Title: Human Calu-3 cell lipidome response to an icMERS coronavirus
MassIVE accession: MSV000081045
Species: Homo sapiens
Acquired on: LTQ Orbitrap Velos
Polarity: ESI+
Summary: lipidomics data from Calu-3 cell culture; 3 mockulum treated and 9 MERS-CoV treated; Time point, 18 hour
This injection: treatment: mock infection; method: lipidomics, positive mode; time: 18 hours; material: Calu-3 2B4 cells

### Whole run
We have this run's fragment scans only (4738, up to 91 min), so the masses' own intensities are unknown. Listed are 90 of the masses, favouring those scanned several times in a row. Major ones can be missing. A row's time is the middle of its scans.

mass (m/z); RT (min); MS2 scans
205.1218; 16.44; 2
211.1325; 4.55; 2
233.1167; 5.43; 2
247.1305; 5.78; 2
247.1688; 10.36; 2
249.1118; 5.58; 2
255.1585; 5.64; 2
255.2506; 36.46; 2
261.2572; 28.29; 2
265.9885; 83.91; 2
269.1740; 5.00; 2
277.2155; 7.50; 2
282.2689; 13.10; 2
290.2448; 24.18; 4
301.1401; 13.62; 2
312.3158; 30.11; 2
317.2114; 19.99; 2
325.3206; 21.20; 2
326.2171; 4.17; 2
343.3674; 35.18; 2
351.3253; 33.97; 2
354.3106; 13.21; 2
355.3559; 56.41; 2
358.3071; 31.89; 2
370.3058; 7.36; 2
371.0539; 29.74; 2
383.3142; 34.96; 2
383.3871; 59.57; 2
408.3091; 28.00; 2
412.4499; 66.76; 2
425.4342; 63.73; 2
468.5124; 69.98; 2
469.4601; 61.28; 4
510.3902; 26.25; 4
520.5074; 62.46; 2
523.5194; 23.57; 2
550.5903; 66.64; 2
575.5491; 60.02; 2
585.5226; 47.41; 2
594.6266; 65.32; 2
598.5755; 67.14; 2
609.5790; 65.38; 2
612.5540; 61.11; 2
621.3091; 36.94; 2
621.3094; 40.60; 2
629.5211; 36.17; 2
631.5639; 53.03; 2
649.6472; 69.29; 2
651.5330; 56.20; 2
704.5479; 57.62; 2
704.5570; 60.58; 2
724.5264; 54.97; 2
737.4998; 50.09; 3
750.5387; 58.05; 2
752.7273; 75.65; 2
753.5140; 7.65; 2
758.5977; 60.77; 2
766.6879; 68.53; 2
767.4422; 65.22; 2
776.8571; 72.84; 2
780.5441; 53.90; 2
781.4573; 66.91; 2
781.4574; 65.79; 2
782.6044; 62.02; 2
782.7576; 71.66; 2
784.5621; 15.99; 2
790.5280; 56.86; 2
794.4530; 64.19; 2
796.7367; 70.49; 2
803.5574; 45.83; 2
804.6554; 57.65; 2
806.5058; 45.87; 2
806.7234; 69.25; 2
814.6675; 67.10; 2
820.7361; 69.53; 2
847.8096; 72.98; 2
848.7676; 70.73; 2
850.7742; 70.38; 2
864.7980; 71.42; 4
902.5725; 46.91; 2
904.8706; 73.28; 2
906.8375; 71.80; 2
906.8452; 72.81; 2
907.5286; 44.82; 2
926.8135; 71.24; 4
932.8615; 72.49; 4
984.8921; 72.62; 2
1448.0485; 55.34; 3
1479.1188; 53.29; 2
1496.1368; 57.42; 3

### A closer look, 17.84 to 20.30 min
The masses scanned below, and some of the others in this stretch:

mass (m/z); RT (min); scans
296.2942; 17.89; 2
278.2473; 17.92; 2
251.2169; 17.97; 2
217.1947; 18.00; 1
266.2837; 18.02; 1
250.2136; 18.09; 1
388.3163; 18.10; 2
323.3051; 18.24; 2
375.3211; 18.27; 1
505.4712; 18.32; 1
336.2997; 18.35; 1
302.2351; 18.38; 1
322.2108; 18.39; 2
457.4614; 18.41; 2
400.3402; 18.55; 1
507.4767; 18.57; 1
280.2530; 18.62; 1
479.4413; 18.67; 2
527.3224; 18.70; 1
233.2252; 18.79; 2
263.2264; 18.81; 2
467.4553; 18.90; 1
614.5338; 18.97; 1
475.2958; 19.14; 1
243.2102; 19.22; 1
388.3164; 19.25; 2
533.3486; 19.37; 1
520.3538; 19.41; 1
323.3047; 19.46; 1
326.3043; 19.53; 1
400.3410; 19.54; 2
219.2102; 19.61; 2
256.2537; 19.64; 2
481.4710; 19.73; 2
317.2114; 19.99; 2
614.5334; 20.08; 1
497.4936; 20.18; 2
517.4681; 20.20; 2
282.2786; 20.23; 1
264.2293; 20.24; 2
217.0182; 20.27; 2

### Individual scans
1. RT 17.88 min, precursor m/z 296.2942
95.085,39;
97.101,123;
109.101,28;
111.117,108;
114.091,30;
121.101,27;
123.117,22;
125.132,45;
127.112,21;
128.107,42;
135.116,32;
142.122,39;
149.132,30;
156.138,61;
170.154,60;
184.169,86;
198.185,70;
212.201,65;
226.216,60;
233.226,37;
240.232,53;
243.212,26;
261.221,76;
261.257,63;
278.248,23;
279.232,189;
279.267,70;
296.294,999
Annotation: Ion formula C19H38NO+; adduct and structure open.
Annotated peaks: 95.085 = C7H11+; 97.101 = C7H13+ (C12H25NO lost); 109.101 = C8H13+ (C11H25NO lost); 111.117 = C8H15+ (C11H23NO lost); 114.091 = C6H12NO+ (C13H26 lost); 121.101 = C9H13+; 123.117 = C9H15+ (C10H23NO lost); 125.132 = C9H17+ (C10H21NO lost); 127.112 = C8H15O+ (C11H23N lost); 128.107 = C7H14NO+ (C12H24 lost); 135.116 = C10H15+; 142.122 = C8H16NO+ (C11H22 lost); 149.132 = C11H17+; 156.138 = C9H18NO+ (C10H20 lost); 170.154 = C10H20NO+ (C9H18 lost); 184.169 = C11H22NO+ (C8H16 lost); 198.185 = C12H24NO+ (C7H14 lost); 212.201 = C13H26NO+ (C6H12 lost); 226.216 = C14H28NO+ (C5H10 lost); 233.226 = C17H29+; 240.232 = C15H30NO+ (C4H8 lost); 261.257 = C19H33+ (H2O + NH3 lost); 279.267 = C19H35O+ (NH3 lost); 296.294 = precursor

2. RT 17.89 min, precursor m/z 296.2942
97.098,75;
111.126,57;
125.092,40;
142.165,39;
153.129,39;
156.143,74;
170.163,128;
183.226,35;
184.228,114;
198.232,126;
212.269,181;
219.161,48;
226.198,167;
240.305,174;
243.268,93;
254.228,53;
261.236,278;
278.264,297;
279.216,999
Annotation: Ion formula C19H38NO+; adduct and structure open. This scan alone may not settle the call. Some main peaks are unassigned, so the spectrum may be mixed.

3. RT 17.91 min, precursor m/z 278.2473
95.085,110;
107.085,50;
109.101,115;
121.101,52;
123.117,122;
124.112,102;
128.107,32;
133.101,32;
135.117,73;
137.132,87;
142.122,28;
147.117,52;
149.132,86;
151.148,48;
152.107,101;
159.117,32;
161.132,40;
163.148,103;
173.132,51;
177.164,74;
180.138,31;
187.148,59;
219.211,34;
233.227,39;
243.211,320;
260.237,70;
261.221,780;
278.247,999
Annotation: Tentatively the lipid FA 18:3 amide (C18H31NO, [M+H]+).
Annotated peaks: 95.085 = C7H11+ (C11H21NO lost); 107.085 = C8H11+ (C10H21NO lost); 109.101 = C8H13+ (C10H19NO lost); 121.101 = C9H13+ (C9H19NO lost); 123.117 = C9H15+ (C9H17NO lost); 124.112 = C8H14N+ (C10H18O lost); 128.107 = C7H14NO+ (C11H18 lost); 133.101 = C10H13+ (C8H19NO lost); 135.117 = C10H15+ (C8H17NO lost); 137.132 = C10H17+ (C8H15NO lost); 147.117 = C11H15+ (C7H17NO lost); 149.132 = C11H17+ (C7H15NO lost); 151.148 = C11H19+ (C7H13NO lost); 152.107 = C9H14NO+ (C9H18 lost); 161.132 = C12H17+ (C6H15NO lost); 163.148 = C12H19+ (C6H13NO lost); 177.164 = C13H21+ (C5H11NO lost); 180.138 = C11H18NO+ (C7H14 lost); 219.211 = C16H27+ (C2H5NO lost); 233.227 = C17H29+ (CH3NO lost); 243.211 = C18H27+ (H2O + NH3 lost); 260.237 = C18H30N+ (H2O lost); 261.221 = C18H29O+ (NH3 lost); 278.247 = precursor

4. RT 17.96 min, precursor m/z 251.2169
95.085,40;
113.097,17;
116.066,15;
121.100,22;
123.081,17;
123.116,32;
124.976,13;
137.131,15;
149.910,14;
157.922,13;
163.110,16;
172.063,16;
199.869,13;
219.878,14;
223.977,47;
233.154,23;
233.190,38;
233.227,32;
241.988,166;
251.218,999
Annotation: Unknown.

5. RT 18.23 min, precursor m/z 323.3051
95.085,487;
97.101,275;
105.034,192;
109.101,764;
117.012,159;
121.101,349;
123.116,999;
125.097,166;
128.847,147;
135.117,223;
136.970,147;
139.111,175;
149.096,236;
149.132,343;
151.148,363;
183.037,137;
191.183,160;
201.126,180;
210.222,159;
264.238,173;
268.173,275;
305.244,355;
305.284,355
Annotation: Best ion formula, uncertain: C20H39N2O+.
Annotated peaks: 95.085 = C7H11+; 97.101 = C7H13+; 105.034 = C7H5O+; 109.101 = C8H13+; 121.101 = C9H13+; 123.116 = C9H15+; 125.097 = C8H13O+ (C12H26N2 lost); 135.117 = C10H15+ (C10H24N2O lost); 139.111 = C9H15O+ (C11H24N2 lost); 149.096 = C10H13O+; 149.132 = C11H17+ (C9H22N2O lost); 151.148 = C11H19+ (C9H20N2O lost); 210.222 = C14H28N+ (C6H11NO lost)

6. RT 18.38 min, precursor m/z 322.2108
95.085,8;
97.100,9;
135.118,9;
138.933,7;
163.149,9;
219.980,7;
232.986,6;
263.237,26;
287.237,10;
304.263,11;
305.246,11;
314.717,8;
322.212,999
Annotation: Fragments with one fitting formula: 163.149 C12H19+, 97.100 C7H13+, 95.085 C7H11+.

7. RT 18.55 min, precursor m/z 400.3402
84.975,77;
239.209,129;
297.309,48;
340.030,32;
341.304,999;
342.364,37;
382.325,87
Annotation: Ion formula C23H46NO4+; adduct and structure open.
Annotated peaks: 341.304 = C21H41O3+ (C2H5NO lost)

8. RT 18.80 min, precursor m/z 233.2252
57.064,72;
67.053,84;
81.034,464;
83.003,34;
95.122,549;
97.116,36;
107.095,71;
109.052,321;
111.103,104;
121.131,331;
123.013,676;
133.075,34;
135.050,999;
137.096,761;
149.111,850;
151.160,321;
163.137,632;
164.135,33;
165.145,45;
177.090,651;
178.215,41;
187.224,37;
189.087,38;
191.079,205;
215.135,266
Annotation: Ion formula C17H29+; adduct and structure open. This scan alone may not settle the call. Some main peaks are unassigned, so the spectrum may be mixed.

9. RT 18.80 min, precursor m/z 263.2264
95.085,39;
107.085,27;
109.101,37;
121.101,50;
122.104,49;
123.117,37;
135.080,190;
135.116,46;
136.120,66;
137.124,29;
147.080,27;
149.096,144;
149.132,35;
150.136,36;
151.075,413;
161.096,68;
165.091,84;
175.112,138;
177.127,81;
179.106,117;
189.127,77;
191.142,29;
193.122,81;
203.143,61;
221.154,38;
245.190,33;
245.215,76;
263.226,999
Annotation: Not annotated.

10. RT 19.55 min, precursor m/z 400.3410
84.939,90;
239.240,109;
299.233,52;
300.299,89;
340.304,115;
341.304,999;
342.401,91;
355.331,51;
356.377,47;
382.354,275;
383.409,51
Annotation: Ion formula C23H46NO4+; adduct and structure open.
Annotated peaks: 341.304 = C21H41O3+ (C2H5NO lost)

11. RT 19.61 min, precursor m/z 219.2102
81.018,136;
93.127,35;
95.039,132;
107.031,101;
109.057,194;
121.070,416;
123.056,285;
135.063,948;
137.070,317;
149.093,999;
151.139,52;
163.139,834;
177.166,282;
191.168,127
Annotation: Ion formula C16H27+; adduct and structure open. This scan alone may not settle the call. Some main peaks are unassigned, so the spectrum may be mixed.

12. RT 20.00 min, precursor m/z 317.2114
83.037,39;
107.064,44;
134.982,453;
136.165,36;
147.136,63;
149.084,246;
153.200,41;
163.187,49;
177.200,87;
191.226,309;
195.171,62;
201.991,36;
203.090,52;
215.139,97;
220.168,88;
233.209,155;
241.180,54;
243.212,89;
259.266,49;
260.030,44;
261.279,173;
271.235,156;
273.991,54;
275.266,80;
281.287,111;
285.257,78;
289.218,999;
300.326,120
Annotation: Ion formula C20H29O3+; adduct and structure open. This scan alone may not settle the call. Some main peaks are unassigned, so the spectrum may be mixed.

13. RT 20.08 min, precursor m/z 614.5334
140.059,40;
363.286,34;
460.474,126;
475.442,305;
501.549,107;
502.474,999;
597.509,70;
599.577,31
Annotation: Likely inorganic or metal-containing ion. This scan alone may not settle the call.

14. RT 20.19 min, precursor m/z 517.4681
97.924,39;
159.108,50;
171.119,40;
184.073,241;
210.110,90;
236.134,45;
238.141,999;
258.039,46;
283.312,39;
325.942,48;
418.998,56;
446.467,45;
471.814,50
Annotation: Best ion formula, uncertain: C31H62N2NaO2+. Another ion of the same compound would help confirm this. Some main peaks are unassigned, so the spectrum may be mixed.

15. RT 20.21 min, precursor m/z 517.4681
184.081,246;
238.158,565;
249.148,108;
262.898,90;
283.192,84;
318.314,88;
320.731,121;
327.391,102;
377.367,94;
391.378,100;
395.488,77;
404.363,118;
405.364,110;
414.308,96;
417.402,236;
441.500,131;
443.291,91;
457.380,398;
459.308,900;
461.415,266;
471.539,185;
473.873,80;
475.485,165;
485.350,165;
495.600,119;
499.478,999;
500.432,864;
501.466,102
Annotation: Best ion formula, uncertain: C31H62N2NaO2+. Another ion of the same compound would help confirm this. Some main peaks are unassigned, so the spectrum may be mixed.

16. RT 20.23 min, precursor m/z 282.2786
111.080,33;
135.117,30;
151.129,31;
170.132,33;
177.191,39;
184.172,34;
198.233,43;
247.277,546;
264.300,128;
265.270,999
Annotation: Best ion formula, uncertain: C18H36NO+. Some main peaks are unassigned, so the spectrum may be mixed.

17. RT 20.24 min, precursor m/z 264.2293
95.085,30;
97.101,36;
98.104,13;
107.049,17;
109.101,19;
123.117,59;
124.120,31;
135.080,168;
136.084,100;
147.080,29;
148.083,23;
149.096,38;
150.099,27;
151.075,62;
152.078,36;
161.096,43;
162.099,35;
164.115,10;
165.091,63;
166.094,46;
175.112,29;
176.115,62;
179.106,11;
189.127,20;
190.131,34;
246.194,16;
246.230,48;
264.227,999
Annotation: Fragments with one fitting formula: 97.101 C7H13+.

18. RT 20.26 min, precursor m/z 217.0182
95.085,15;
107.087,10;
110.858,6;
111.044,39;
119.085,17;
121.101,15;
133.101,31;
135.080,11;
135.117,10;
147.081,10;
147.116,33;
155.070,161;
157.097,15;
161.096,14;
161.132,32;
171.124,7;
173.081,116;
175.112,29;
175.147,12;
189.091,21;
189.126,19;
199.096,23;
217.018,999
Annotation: Fragments with one fitting formula: 111.044 C6H7O2+.

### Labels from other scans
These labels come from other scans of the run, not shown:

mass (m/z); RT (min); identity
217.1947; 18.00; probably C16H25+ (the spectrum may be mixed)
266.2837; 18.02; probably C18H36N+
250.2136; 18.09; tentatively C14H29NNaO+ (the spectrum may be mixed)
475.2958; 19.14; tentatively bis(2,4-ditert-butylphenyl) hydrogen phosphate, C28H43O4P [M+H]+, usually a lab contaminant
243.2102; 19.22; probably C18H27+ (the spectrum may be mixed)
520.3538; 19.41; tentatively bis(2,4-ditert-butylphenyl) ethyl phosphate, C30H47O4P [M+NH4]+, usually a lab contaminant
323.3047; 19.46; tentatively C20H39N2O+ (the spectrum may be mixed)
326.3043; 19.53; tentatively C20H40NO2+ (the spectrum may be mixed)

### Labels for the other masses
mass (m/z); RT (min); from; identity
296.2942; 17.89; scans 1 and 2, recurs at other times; C19H38NO+ (perhaps background, or a peak's tail)
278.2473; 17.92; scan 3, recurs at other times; tentatively FA 18:3 amide, C18H31NO [M+H]+ (perhaps background, or a peak's tail)
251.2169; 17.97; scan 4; not assigned
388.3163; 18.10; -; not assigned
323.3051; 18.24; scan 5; tentatively C20H39N2O+
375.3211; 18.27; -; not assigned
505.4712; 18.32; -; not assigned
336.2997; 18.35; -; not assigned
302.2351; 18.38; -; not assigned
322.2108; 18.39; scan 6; not assigned
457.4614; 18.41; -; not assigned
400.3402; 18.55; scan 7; C23H46NO4+
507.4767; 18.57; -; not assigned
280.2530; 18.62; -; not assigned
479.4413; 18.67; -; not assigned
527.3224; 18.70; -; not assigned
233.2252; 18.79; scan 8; probably C17H29+ (the spectrum may be mixed)
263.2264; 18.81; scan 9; not assigned
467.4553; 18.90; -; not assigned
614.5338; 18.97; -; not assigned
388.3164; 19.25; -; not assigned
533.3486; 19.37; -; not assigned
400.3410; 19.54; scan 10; C23H46NO4+
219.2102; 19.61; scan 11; probably C16H27+ (the spectrum may be mixed)
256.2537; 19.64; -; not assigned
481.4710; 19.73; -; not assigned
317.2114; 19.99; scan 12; probably C20H29O3+ (the spectrum may be mixed)
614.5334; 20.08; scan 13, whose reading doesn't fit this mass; not assigned
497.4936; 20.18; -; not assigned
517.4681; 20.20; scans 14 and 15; tentatively C31H62N2NaO2+ (the spectrum may be mixed)
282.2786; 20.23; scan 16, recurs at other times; tentatively C18H36NO+ (the spectrum may be mixed) (perhaps background, or a peak's tail)
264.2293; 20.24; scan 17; not assigned
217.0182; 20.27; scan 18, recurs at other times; not assigned (perhaps background, or a peak's tail)